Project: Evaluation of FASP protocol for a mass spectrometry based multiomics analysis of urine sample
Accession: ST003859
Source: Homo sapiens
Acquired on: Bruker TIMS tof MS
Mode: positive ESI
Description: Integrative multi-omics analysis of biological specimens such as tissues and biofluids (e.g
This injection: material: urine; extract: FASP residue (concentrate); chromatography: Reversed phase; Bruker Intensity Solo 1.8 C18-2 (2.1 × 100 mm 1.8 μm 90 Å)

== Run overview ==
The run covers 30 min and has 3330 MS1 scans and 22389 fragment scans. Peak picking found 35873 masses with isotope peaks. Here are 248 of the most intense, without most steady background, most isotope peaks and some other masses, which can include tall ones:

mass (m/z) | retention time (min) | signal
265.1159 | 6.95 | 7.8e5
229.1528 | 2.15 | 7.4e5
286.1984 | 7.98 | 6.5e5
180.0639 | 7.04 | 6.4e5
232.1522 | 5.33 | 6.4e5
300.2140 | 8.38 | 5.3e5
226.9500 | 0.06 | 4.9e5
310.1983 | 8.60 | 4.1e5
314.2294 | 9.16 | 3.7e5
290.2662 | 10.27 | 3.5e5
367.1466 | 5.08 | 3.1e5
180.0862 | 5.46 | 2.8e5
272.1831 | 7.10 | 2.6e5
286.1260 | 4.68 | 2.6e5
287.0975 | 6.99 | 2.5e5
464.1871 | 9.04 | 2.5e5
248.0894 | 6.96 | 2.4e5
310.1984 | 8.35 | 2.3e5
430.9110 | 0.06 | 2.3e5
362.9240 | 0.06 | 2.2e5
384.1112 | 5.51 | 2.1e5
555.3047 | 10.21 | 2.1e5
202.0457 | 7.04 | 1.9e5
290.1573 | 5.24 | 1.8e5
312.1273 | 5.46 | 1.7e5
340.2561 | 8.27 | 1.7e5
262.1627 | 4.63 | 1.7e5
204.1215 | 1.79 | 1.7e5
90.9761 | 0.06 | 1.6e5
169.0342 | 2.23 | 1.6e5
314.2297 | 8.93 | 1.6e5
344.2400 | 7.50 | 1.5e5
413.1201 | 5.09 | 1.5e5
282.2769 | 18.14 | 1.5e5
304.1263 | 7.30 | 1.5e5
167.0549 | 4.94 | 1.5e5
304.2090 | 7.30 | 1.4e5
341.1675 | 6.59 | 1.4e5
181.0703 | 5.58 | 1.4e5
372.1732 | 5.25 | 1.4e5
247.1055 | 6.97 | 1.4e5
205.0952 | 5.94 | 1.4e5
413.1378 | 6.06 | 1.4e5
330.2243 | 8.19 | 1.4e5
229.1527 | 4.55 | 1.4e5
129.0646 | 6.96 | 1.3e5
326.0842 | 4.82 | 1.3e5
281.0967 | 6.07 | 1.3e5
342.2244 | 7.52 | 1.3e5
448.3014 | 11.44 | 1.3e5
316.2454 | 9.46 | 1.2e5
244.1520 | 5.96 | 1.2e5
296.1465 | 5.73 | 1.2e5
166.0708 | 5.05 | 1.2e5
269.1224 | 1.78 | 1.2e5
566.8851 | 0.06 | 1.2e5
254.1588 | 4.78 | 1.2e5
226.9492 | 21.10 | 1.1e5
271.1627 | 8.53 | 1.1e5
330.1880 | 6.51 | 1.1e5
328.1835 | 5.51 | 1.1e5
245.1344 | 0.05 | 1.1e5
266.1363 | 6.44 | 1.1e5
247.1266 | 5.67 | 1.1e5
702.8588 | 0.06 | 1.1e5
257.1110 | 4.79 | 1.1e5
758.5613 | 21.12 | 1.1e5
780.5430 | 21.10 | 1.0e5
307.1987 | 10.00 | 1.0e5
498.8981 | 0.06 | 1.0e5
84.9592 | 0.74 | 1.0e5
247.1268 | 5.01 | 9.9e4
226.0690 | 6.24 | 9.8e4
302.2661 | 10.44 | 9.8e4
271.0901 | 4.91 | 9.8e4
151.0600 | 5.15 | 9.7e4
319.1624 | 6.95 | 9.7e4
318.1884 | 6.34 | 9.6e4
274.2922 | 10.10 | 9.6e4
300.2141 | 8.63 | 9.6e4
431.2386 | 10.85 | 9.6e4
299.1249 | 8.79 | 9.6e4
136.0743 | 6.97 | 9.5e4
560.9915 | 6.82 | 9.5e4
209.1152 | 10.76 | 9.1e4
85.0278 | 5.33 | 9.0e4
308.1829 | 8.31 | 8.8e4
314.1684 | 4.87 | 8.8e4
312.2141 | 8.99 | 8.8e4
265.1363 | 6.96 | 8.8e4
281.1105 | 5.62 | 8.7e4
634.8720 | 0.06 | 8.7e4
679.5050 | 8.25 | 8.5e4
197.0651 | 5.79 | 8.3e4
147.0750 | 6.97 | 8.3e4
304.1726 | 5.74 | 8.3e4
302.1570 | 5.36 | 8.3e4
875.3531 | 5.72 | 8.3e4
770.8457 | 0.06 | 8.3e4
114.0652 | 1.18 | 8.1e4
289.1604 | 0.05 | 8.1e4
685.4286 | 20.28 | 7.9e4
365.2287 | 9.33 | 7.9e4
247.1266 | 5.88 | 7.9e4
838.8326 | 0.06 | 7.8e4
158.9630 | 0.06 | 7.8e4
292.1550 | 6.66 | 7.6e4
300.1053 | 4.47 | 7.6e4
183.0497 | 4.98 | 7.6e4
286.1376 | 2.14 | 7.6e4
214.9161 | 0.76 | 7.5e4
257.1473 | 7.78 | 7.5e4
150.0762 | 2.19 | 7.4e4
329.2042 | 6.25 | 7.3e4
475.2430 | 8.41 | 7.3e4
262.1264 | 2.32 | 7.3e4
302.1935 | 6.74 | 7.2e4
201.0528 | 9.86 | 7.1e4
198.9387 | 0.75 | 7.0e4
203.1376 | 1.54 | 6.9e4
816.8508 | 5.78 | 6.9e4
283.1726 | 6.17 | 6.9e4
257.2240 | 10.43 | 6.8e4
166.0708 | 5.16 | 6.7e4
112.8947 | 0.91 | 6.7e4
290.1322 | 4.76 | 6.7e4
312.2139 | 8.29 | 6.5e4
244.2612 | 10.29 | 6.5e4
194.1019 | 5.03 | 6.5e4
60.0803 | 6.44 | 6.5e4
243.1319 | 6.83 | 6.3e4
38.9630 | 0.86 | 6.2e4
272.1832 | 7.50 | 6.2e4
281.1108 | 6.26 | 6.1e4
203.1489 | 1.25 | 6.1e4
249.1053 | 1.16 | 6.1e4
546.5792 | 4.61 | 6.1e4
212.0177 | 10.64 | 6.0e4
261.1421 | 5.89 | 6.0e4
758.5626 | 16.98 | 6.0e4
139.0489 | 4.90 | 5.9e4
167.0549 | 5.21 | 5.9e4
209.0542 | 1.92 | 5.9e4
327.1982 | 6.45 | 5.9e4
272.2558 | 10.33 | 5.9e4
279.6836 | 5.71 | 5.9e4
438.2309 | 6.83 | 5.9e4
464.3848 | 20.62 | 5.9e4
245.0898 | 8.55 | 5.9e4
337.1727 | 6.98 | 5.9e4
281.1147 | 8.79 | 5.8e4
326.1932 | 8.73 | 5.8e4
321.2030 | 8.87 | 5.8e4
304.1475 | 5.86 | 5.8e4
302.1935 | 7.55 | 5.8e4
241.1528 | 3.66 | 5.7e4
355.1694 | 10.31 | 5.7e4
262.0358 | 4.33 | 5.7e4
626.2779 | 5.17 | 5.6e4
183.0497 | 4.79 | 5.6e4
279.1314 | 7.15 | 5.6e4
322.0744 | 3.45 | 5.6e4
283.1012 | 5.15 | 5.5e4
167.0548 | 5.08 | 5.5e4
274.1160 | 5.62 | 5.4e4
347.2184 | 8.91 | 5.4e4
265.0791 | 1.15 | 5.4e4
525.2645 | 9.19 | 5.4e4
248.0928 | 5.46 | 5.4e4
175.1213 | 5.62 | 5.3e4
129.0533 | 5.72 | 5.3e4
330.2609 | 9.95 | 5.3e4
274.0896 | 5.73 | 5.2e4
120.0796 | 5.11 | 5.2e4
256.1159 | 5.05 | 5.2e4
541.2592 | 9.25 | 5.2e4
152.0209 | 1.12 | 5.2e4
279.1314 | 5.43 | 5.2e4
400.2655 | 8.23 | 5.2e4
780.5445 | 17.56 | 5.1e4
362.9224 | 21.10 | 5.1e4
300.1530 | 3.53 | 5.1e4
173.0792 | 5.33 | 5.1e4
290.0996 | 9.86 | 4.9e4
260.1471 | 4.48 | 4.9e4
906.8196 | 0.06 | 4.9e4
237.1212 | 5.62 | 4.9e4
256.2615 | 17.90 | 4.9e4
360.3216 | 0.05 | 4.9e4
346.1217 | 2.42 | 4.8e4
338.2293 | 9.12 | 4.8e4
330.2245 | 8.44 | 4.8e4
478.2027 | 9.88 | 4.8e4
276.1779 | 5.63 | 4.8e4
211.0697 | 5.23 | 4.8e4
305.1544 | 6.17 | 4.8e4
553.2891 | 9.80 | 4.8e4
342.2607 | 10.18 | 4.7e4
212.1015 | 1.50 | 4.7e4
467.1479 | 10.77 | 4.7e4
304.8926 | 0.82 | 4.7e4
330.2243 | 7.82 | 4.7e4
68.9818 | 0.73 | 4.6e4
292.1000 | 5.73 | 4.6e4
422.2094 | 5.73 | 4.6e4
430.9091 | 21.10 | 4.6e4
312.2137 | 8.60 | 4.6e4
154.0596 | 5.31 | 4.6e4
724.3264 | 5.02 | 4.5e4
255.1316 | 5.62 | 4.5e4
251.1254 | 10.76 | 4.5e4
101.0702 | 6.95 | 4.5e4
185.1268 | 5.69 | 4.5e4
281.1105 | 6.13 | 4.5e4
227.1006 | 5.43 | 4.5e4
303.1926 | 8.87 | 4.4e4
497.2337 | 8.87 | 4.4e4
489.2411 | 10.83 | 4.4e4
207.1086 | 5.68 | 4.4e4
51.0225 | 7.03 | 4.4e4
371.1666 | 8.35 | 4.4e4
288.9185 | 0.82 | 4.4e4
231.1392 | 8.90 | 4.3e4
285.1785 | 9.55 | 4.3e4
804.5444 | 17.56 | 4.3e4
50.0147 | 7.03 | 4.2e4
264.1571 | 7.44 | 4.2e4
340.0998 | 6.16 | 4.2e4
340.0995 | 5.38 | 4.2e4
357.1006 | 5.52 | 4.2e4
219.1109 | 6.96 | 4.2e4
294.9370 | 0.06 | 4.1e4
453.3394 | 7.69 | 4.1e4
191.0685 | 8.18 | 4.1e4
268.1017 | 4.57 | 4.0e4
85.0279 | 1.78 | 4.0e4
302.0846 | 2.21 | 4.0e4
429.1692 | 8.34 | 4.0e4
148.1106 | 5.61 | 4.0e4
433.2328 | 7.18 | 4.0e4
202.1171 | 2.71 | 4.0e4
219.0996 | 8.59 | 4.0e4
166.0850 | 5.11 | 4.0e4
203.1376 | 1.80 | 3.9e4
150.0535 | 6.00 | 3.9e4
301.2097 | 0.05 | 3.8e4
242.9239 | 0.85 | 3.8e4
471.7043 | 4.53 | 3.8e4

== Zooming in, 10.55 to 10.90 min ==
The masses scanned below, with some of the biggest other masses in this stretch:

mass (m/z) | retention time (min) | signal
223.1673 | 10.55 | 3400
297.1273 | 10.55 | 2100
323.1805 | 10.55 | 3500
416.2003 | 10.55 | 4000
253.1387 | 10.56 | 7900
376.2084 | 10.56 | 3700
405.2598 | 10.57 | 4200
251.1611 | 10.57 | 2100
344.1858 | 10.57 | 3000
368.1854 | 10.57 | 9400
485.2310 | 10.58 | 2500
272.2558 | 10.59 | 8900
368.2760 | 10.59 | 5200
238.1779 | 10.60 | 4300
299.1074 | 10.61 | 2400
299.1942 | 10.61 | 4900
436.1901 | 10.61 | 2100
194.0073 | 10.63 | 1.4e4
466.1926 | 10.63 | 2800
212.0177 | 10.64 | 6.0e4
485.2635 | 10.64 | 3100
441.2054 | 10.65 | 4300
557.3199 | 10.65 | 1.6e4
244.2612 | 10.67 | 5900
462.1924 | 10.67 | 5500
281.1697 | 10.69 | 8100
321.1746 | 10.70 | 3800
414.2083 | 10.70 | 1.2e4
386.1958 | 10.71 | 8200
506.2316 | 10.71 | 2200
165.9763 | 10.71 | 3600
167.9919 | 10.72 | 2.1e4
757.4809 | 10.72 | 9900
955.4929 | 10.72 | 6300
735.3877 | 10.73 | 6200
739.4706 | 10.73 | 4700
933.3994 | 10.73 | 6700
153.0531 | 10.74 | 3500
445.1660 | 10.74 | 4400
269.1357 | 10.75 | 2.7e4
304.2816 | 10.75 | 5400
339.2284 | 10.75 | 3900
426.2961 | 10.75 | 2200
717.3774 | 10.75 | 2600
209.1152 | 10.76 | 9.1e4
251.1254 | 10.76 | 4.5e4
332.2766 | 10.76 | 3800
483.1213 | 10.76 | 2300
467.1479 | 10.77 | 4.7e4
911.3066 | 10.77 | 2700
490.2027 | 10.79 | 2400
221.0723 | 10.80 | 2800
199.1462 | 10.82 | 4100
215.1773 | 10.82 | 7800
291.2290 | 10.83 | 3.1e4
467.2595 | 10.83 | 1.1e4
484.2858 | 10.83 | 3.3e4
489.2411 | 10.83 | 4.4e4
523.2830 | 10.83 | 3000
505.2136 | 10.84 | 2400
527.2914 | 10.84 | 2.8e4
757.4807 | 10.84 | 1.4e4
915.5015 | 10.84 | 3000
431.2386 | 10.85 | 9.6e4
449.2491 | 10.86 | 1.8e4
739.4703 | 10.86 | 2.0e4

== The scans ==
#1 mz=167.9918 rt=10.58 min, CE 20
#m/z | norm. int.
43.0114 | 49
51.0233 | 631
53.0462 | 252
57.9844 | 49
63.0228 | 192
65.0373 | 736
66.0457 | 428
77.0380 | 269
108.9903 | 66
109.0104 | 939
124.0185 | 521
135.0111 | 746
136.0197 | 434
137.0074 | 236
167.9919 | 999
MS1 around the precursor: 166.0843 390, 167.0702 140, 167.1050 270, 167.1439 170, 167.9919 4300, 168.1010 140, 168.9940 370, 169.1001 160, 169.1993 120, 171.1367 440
The ion is C7H6NS2+. May be an in-source fragment. Confidence 0.93.
Peak assignments:
- 167.9919 C7H6NS2+ precursor
- 136.0197 C7H6NS+ (loss of S)
- 109.0104 C6H5S+ (loss of CHNS)
- 77.0380 C6H5+ (loss of CHNS2)
- 65.0373 C5H5+
- 63.0228 C5H3+
- 51.0233 C4H3+

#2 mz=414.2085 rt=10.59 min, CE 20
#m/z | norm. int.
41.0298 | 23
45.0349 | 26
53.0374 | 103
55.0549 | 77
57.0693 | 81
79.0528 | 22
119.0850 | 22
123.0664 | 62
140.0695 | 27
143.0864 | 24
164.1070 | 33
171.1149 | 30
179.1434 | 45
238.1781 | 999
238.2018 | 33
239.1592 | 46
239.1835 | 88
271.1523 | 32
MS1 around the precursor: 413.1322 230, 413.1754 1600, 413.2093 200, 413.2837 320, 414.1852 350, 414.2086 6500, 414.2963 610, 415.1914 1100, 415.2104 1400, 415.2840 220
Ion formula probably C20H32NO8+. Confidence 0.64. Likely class: Organooxygen compounds.
Peak assignments:
- 238.1781 C14H24NO2+
- 57.0693 C4H9+
- 53.0374 C4H5+

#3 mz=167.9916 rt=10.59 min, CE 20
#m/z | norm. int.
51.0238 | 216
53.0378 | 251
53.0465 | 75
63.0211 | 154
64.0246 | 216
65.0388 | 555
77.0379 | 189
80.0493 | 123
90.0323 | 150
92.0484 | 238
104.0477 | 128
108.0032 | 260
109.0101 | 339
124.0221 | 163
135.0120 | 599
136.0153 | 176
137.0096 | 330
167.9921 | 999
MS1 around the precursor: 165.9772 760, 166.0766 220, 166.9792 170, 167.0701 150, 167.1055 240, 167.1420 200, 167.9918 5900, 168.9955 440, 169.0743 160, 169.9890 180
The ion is C7H6NS2+. May be an in-source fragment.

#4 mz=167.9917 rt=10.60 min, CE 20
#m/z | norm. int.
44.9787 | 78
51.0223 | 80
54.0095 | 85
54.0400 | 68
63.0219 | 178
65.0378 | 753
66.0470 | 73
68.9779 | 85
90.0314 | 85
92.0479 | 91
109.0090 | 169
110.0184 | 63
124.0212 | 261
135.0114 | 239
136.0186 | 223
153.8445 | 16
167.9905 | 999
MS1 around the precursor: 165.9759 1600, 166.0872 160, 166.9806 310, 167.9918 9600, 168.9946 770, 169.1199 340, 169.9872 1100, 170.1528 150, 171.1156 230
Not annotated.

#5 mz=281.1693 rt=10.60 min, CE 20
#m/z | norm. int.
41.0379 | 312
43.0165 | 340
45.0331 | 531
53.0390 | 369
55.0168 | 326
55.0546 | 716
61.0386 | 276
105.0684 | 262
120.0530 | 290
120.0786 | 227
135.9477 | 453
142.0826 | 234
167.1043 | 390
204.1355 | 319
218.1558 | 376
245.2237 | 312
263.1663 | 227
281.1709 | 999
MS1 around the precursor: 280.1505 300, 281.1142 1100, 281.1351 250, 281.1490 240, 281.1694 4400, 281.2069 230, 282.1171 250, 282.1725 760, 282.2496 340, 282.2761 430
Ion formula probably C14H26NaO4+. The call may need more than this one scan.

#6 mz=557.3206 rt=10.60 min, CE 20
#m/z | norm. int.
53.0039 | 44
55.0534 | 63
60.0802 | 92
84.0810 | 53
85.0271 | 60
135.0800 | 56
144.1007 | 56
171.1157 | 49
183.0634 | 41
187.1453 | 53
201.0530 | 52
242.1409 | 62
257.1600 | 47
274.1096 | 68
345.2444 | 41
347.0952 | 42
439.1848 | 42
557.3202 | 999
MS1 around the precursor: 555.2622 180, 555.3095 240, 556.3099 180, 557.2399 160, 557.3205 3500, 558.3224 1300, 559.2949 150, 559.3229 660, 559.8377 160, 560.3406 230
Small ions: 171.1157 C13H15+, 144.1007 C7H14NO2+, 135.0800 C9H11O+, 60.0802 C3H10N+, 55.0534 C4H7+.

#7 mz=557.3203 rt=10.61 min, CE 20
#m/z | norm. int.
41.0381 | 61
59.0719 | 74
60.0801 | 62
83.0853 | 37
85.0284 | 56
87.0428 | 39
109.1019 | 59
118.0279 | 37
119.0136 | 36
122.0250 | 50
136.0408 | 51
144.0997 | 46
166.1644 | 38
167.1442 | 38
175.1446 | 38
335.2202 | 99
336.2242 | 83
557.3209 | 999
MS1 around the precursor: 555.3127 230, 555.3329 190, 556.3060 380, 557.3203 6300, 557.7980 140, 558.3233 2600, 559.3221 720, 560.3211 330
Small ions: 83.0853 C6H11+, 60.0801 C3H10N+, 41.0381 C3H5+.

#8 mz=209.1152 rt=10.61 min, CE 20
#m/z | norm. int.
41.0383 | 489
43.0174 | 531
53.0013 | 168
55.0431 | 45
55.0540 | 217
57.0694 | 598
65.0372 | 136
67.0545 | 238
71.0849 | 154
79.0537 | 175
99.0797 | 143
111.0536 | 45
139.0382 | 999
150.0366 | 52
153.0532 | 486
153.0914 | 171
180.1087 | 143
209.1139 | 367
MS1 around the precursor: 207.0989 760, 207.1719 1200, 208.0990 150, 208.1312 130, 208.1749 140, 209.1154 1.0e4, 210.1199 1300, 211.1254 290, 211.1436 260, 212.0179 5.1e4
Ion formula probably C12H17O3+. Confidence 0.75.
Peak assignments:
- 209.1139 C12H17O3+ precursor
- 153.0532 C8H9O3+ (loss of C4H8)
- 139.0382 C7H7O3+ (loss of C5H10)
- 99.0797 C6H11O+
- 79.0537 C6H7+
- 71.0849 C5H11+
- 67.0545 C5H7+
- 65.0372 C5H5+
- 57.0694 C4H9+
- 55.0540 C4H7+
- 53.0013 C3HO+
- 43.0174 C2H3O+
- 41.0383 C3H5+

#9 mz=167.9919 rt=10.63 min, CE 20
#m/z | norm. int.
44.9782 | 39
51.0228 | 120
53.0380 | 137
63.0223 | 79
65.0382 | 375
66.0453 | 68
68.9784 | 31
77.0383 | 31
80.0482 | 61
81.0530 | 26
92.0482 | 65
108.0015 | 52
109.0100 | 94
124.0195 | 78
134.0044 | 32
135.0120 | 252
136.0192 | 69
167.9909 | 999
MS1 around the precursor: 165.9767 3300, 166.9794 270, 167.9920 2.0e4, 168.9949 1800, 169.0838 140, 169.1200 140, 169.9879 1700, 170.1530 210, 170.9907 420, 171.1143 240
Unknown.

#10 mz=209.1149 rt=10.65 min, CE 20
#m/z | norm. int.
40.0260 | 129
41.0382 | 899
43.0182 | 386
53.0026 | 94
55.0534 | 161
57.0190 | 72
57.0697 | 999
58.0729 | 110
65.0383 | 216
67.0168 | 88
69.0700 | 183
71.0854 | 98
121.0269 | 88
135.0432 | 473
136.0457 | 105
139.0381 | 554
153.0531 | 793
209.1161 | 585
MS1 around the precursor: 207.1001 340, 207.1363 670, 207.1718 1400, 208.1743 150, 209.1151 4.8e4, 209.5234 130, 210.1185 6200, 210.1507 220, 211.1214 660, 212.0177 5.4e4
C12H17O3+; most likely C12H16O3 as [M+H]+. No structure assigned. Confidence 0.72.
Peak assignments:
- 209.1161 C12H17O3+ precursor
- 153.0531 C8H9O3+ (loss of C4H8)
- 139.0381 C7H7O3+ (loss of C5H10)
- 135.0432 C8H7O2+ (loss of C4H10O)
- 121.0269 C7H5O2+ (loss of C5H12O)
- 71.0854 C5H11+
- 69.0700 C5H9+
- 67.0168 C4H3O+
- 65.0383 C5H5+
- 57.0697 C4H9+
- 55.0534 C4H7+
- 53.0026 C3HO+
- 43.0182 C2H3O+
- 41.0382 C3H5+

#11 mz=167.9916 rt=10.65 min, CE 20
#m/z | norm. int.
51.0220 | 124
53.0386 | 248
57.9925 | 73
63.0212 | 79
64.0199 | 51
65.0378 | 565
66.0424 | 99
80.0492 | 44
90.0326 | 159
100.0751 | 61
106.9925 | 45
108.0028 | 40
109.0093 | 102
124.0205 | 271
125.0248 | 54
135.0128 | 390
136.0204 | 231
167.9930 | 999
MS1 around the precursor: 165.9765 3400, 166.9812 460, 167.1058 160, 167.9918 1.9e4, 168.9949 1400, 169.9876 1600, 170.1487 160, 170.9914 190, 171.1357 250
The ion is C7H6NS2+. Confidence 0.97. Likely class: Benzothiazoles. May be an in-source fragment.
Peak assignments:
- 167.9930 C7H6NS2+ precursor
- 136.0204 C7H6NS+ (loss of S)
- 135.0128 C7H5NS+•
- 124.0205 C6H6NS+ (loss of CS)
- 109.0093 C6H5S+ (loss of CHNS)
- 90.0326 C6H4N+ (loss of CH2S2)
- 65.0378 C5H5+
- 51.0220 C4H3+

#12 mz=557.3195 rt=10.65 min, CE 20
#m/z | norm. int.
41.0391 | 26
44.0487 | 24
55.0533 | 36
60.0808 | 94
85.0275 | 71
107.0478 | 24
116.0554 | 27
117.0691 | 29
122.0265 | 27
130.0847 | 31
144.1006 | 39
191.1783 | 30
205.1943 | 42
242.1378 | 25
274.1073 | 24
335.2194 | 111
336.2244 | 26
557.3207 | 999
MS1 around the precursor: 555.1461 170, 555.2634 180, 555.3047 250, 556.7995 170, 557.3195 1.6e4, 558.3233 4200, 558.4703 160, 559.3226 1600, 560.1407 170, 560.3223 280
Small ions: 144.1006 C7H14NO2+, 117.0691 C9H9+, 85.0275 C4H5O2+, 60.0808 C3H10N+, 55.0533 C4H7+, 44.0487 C2H6N+.

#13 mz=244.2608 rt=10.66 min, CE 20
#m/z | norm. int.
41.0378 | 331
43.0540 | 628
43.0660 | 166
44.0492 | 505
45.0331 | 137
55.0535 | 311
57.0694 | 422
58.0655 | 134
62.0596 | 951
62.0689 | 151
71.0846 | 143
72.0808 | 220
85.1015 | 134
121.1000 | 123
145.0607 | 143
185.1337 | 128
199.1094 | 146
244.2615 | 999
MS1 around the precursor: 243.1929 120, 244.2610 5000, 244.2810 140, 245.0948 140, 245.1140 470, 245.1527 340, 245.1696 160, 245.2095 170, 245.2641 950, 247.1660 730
C15H34NO+; most likely C15H33NO as [M+H]+. No structure assigned. Confidence 0.92. Likely class: Organonitrogen compounds.
Peak assignments:
- 244.2615 C15H34NO+ precursor
- 85.1015 C6H13+
- 72.0808 C4H10N+
- 71.0846 C5H11+
- 62.0596 C2H8NO+
- 58.0655 C3H8N+
- 57.0694 C4H9+
- 55.0535 C4H7+
- 45.0331 C2H5O+
- 44.0492 C2H6N+
- 43.0540 C3H7+
- 41.0378 C3H5+
Structure candidates for C15H33NO [M+H]+, most likely first:
- 2-(tridecan-2-ylamino)ethanol, CCCCCCCCCCCC(C)NCCO (0.19)
- something else (0.81)

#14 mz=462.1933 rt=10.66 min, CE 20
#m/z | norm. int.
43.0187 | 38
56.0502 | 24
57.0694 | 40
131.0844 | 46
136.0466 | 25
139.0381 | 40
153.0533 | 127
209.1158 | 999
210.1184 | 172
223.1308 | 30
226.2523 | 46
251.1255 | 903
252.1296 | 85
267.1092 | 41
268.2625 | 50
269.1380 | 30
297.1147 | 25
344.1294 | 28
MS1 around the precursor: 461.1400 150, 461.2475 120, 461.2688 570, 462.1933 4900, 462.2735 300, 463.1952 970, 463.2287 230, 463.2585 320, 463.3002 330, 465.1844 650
C20H32NO11+; most likely C20H28O11 as [M+NH4]+. No structure assigned. Confidence 0.95.
Peak assignments:
- 251.1255 C14H19O4+
- 209.1158 C12H17O3+
- 153.0533 C8H9O3+
- 131.0844 C10H11+

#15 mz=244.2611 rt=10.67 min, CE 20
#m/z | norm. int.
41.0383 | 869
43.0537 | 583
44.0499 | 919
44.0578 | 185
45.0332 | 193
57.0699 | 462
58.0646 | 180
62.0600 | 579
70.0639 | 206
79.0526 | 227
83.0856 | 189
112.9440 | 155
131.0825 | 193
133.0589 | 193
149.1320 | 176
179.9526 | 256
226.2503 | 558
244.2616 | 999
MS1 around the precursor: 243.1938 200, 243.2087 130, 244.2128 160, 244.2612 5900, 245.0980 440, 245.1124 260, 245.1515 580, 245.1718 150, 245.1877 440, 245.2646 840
Ion formula probably C15H34NO+. Confidence 0.87.
Peak assignments:
- 244.2616 C15H34NO+ precursor
- 83.0856 C6H11+
- 70.0639 C4H8N+
- 62.0600 C2H8NO+
- 58.0646 C3H8N+
- 57.0699 C4H9+
- 45.0332 C2H5O+
- 44.0499 C2H6N+
- 43.0537 C3H7+
- 41.0383 C3H5+

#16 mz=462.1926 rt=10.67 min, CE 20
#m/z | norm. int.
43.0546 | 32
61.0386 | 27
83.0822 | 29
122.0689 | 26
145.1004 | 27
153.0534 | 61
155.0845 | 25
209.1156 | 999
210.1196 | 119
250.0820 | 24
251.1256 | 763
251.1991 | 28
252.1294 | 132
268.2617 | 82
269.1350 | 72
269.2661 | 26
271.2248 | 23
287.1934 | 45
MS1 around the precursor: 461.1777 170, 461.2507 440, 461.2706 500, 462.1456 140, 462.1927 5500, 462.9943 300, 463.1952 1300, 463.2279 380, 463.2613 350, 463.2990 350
C20H32NO11+; most likely C20H28O11 as [M+NH4]+. No structure assigned. Confidence 0.95.
Peak assignments:
- 251.1256 C14H19O4+
- 209.1156 C12H17O3+
- 153.0534 C8H9O3+

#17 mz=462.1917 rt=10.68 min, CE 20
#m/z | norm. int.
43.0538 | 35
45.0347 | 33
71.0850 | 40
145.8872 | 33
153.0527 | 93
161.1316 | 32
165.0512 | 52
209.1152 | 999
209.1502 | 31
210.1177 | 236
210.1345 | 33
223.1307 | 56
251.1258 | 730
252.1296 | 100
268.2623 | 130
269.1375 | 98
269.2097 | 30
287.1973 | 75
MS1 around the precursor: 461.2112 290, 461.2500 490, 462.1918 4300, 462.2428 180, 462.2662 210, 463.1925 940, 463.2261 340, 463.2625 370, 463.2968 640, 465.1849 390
C20H32NO11+; most likely C20H28O11 as [M+NH4]+. No structure assigned. Confidence 0.94.
Peak assignments:
- 251.1258 C14H19O4+
- 223.1307 C13H19O3+
- 209.1152 C12H17O3+
- 153.0527 C8H9O3+

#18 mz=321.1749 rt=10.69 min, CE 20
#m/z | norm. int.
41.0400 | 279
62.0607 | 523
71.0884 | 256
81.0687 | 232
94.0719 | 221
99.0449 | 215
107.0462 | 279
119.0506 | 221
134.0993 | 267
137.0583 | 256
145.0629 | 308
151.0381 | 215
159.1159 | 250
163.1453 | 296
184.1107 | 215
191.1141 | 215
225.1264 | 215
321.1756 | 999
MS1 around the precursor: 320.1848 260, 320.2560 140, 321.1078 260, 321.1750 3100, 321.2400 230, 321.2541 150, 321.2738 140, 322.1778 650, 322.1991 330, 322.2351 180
Ion formula probably C15H26N2NaO4+. Another ion of the same compound would help confirm this.

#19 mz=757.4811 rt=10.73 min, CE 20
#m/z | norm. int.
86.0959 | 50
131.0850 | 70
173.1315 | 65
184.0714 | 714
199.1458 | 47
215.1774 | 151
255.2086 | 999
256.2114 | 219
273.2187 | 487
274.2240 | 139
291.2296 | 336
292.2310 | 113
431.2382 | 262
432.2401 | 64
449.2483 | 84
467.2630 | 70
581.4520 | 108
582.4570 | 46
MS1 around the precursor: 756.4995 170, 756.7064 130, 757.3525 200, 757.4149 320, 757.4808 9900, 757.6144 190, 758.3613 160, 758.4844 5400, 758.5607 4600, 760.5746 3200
Precursor loses C6H8O6 to 581.4520. Small ions: 173.1315 C13H17+, 131.0850 C10H11+.

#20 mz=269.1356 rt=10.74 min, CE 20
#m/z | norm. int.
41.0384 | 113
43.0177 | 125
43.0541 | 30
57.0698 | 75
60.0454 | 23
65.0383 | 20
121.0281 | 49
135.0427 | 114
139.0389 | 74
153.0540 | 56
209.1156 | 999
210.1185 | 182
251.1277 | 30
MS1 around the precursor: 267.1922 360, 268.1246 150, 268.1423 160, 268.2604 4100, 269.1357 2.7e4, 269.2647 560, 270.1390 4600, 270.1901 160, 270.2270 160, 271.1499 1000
Ion formula probably C14H21O5+. Confidence 0.61.
Peak assignments:
- 209.1156 C12H17O3+ (loss of C2H4O2)
- 153.0540 C8H9O3+
- 139.0389 C7H7O3+
- 135.0427 C8H7O2+
- 121.0281 C7H5O2+
- 57.0698 C4H9+
- 43.0177 C2H3O+
- 41.0384 C3H5+

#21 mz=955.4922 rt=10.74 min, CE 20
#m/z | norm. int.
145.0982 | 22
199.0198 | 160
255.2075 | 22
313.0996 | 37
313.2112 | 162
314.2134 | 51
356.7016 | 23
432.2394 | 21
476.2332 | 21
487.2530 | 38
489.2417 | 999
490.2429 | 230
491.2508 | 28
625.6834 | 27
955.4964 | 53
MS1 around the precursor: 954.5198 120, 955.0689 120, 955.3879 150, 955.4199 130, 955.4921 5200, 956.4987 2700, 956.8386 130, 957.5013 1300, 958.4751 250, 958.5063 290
The ion is C50H76NaO16+. Confidence 0.98. Likely class: Steroids and steroid derivatives.
Peak assignments:
- 955.4964 C50H76NaO16+ precursor
- 489.2417 C25H38NaO8+
- 313.2112 C19H30NaO2+
- 199.0198 C6H8NaO6+

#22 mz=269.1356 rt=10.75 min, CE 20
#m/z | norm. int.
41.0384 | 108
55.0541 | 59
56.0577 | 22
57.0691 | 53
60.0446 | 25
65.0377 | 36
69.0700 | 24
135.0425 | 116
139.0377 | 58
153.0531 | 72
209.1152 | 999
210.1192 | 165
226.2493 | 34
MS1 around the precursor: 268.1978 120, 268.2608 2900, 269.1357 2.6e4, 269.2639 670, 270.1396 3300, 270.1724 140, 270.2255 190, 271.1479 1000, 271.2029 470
Ion formula probably C14H21O5+. Confidence 0.61.
Peak assignments:
- 209.1152 C12H17O3+ (loss of C2H4O2)
- 153.0531 C8H9O3+
- 139.0377 C7H7O3+
- 135.0425 C8H7O2+
- 57.0691 C4H9+
- 55.0541 C4H7+
- 41.0384 C3H5+
Structure candidates for C14H20O5 [M+H]+, most likely first:
- CCCCCc1oc(CCC(=O)O)c(C(=O)O)c1C (0.48)
- something else (0.52)

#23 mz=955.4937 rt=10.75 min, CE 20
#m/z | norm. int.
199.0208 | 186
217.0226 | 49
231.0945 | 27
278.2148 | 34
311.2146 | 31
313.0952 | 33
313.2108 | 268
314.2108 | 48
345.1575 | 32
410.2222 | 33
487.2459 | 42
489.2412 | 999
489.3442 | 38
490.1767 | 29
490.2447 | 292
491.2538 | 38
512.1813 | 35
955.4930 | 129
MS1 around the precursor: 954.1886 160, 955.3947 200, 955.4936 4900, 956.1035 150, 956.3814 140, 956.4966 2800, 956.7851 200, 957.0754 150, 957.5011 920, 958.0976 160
The ion is C50H76NaO16+. Confidence 0.98. Likely class: Steroids and steroid derivatives.
Peak assignments:
- 955.4930 C50H76NaO16+ precursor
- 489.2412 C25H38NaO8+
- 487.2459 C31H35O5+
- 313.2108 C19H30NaO2+
- 199.0208 C6H8NaO6+

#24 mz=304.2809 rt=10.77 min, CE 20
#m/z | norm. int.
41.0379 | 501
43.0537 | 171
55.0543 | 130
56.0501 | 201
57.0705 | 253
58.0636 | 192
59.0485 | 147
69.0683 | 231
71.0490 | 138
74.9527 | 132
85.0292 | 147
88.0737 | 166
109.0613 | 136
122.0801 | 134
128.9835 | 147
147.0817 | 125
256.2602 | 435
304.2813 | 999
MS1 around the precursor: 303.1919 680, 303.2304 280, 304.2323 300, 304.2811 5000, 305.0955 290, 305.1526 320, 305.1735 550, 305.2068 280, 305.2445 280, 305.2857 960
Small ions: 71.0490 C4H7O+, 59.0485 C3H7O+, 55.0543 C4H7+, 43.0537 C3H7+, 41.0379 C3H5+.

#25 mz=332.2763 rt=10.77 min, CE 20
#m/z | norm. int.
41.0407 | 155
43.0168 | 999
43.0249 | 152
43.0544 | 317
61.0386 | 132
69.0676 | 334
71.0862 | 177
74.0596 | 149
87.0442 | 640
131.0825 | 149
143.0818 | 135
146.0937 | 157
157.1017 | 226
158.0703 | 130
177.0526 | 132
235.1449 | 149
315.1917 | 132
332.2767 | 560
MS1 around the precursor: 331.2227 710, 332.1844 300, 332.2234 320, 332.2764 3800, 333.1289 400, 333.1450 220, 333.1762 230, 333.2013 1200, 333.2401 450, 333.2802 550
Ion formula probably C18H38NO4+.

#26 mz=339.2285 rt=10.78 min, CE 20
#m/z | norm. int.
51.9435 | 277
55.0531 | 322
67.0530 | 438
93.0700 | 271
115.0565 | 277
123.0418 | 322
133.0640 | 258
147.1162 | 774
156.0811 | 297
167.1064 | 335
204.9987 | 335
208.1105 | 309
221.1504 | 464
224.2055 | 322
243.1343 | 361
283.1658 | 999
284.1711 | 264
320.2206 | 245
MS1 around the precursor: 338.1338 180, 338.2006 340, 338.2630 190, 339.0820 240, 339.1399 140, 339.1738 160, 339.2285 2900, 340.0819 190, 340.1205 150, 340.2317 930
Ion formula probably C23H31O2+. Some main peaks are unassigned, so the spectrum may be mixed.

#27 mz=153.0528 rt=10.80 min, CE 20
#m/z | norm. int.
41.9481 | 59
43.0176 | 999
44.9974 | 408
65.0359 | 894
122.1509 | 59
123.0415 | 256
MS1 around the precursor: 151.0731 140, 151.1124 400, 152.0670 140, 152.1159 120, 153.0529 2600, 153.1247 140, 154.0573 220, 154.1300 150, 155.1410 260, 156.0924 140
Ion formula probably C8H9O3+. Confidence 0.66.
Peak assignments:
- 44.9974 CHO2+
- 43.0176 C2H3O+

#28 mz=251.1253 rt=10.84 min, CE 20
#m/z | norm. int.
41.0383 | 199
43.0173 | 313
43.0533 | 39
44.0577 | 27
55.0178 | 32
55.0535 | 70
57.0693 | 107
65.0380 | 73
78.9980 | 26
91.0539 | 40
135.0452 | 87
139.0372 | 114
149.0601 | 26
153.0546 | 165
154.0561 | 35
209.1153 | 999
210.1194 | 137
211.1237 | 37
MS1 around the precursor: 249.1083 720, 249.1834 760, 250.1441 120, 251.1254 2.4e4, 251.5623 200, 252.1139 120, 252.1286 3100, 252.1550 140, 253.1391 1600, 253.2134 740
C14H19O4+; most likely C14H20O5 as [M+H-H2O]+. No structure assigned. Another ion of the same compound would help confirm this. Confidence 0.80.
Peak assignments:
- 209.1153 C12H17O3+ (loss of C2H2O)
- 139.0372 C7H7O3+
- 65.0380 C5H5+
- 57.0693 C4H9+
- 55.0535 C4H7+
- 43.0173 C2H3O+
- 41.0383 C3H5+

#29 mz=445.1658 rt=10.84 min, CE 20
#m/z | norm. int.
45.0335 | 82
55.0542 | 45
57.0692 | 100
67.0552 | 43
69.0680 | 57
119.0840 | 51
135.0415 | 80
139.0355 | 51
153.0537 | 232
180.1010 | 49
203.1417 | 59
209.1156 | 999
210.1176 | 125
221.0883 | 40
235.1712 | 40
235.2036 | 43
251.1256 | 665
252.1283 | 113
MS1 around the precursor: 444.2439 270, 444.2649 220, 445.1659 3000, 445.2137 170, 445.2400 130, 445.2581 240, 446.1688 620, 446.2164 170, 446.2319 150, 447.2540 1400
Ion formula probably C20H29O11+. A better scan would help confirm this. Confidence 0.72.
Peak assignments:
- 251.1256 C14H19O4+
- 235.2036 C16H27O+
- 209.1156 C12H17O3+
- 203.1417 C14H19O+
- 153.0537 C8H9O3+
- 119.0840 C9H11+
- 57.0692 C4H9+
- 55.0542 C4H7+
- 45.0335 C2H5O+

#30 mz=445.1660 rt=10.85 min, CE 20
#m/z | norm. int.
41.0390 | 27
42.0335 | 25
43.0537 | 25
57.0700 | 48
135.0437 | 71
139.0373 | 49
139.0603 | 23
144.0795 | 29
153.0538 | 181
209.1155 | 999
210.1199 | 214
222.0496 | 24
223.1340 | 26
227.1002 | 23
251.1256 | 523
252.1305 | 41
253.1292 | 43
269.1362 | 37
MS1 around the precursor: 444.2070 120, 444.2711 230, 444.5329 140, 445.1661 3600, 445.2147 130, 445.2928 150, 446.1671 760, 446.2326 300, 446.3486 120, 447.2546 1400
Ion formula probably C20H29O11+. A better scan would help confirm this. Confidence 0.72.
Peak assignments:
- 251.1256 C14H19O4+
- 209.1155 C12H17O3+
- 153.0538 C8H9O3+
- 139.0373 C7H7O3+
- 135.0437 C8H7O2+
- 57.0700 C4H9+

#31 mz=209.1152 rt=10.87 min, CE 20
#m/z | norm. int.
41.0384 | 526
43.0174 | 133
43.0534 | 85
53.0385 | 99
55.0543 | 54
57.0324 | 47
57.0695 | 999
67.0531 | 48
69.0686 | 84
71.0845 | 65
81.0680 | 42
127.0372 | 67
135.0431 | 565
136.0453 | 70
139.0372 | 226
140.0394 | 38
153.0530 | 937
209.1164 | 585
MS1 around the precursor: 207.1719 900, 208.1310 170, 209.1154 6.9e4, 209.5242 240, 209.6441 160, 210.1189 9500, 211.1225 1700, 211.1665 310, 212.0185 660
Ion formula probably C12H17O3+. Confidence 0.75.
Peak assignments:
- 209.1164 C12H17O3+ precursor
- 153.0530 C8H9O3+ (loss of C4H8)
- 139.0372 C7H7O3+ (loss of C5H10)
- 135.0431 C8H7O2+ (loss of C4H10O)
- 127.0372 C6H7O3+ (loss of C6H10)
- 71.0845 C5H11+
- 69.0686 C5H9+
- 67.0531 C5H7+
- 57.0695 C4H9+
- 57.0324 C3H5O+
- 55.0543 C4H7+
- 53.0385 C4H5+
- 43.0534 C3H7+
- 43.0174 C2H3O+
- 41.0384 C3H5+

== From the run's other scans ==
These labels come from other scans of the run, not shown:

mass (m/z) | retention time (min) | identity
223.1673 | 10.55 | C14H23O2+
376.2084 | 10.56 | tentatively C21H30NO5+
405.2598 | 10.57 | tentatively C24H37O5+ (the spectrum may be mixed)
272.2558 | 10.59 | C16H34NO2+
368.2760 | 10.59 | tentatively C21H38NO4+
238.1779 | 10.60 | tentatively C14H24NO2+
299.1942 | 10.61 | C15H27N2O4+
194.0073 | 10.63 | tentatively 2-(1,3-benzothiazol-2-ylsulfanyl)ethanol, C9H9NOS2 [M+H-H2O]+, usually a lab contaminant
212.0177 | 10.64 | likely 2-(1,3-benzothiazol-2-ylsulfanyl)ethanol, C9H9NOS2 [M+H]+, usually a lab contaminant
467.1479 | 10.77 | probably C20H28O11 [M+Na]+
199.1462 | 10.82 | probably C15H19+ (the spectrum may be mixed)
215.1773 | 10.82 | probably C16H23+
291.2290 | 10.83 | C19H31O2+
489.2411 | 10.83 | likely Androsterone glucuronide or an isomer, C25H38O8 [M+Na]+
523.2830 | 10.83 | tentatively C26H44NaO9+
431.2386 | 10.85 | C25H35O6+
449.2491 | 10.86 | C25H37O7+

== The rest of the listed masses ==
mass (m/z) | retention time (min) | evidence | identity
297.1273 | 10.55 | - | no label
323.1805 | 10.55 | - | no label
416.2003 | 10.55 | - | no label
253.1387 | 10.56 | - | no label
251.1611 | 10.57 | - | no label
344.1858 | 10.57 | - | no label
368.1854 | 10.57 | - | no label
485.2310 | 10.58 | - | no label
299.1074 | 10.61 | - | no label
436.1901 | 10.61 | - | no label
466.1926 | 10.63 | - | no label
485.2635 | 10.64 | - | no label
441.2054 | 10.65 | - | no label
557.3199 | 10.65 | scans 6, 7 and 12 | no label
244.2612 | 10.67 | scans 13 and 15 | probably C15H33NO [M+H]+
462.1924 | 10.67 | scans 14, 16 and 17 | probably C20H28O11 [M+NH4]+
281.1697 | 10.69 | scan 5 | tentatively C14H26NaO4+
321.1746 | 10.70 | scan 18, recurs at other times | tentatively C15H26N2NaO4+ (perhaps background, or a peak's tail)
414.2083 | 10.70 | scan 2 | tentatively C20H32NO8+
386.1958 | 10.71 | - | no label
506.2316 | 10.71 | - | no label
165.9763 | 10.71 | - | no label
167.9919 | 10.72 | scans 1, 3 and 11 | C7H6NS2+
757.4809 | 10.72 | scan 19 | no label
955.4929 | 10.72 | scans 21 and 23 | C50H76NaO16+
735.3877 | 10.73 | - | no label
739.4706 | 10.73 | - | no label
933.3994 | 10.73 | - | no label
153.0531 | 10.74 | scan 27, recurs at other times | tentatively C8H9O3+ (perhaps background, or a peak's tail)
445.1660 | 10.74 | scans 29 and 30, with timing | probably [M+H]+ of the molecule that gives 467.1479 (C20H28O11)
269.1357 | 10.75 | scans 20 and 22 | tentatively C14H21O5+
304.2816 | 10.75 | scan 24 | no label
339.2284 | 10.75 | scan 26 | tentatively C23H31O2+ (the spectrum may be mixed)
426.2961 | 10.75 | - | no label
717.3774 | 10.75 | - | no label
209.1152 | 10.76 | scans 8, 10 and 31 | probably C12H16O3 [M+H]+
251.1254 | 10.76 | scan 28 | probably C14H20O5 [M+H-H2O]+
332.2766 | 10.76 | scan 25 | tentatively C18H38NO4+
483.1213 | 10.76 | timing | probably [M+K]+ of the molecule that gives 467.1479 (C20H28O11)
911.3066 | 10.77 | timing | probably [2M+Na]+ of the molecule that gives 467.1479 (C20H28O11)
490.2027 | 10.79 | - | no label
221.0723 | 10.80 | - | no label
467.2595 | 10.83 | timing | probably [M+H]+ of the molecule that gives 489.2411 (likely Androsterone glucuronide or an isomer)
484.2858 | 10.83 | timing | probably [M+NH4]+ of the molecule that gives 489.2411 (likely Androsterone glucuronide or an isomer)
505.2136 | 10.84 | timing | probably [M+K]+ of the molecule that gives 489.2411 (likely Androsterone glucuronide or an isomer)
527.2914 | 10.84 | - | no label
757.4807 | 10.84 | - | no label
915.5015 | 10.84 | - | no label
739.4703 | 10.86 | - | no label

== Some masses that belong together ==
- At 10.77 min, 4 masses probably come from one molecule, C20H28O11: 467.1479 [M+Na]+, 445.1660 [M+H]+, 483.1213 [M+K]+ and 911.3066 [2M+Na]+.
- At 10.83 min, 4 masses probably come from one molecule, likely Androsterone glucuronide or an isomer (C25H38O8): 489.2411 [M+Na]+, 467.2595 [M+H]+, 484.2858 [M+NH4]+ and 505.2136 [M+K]+.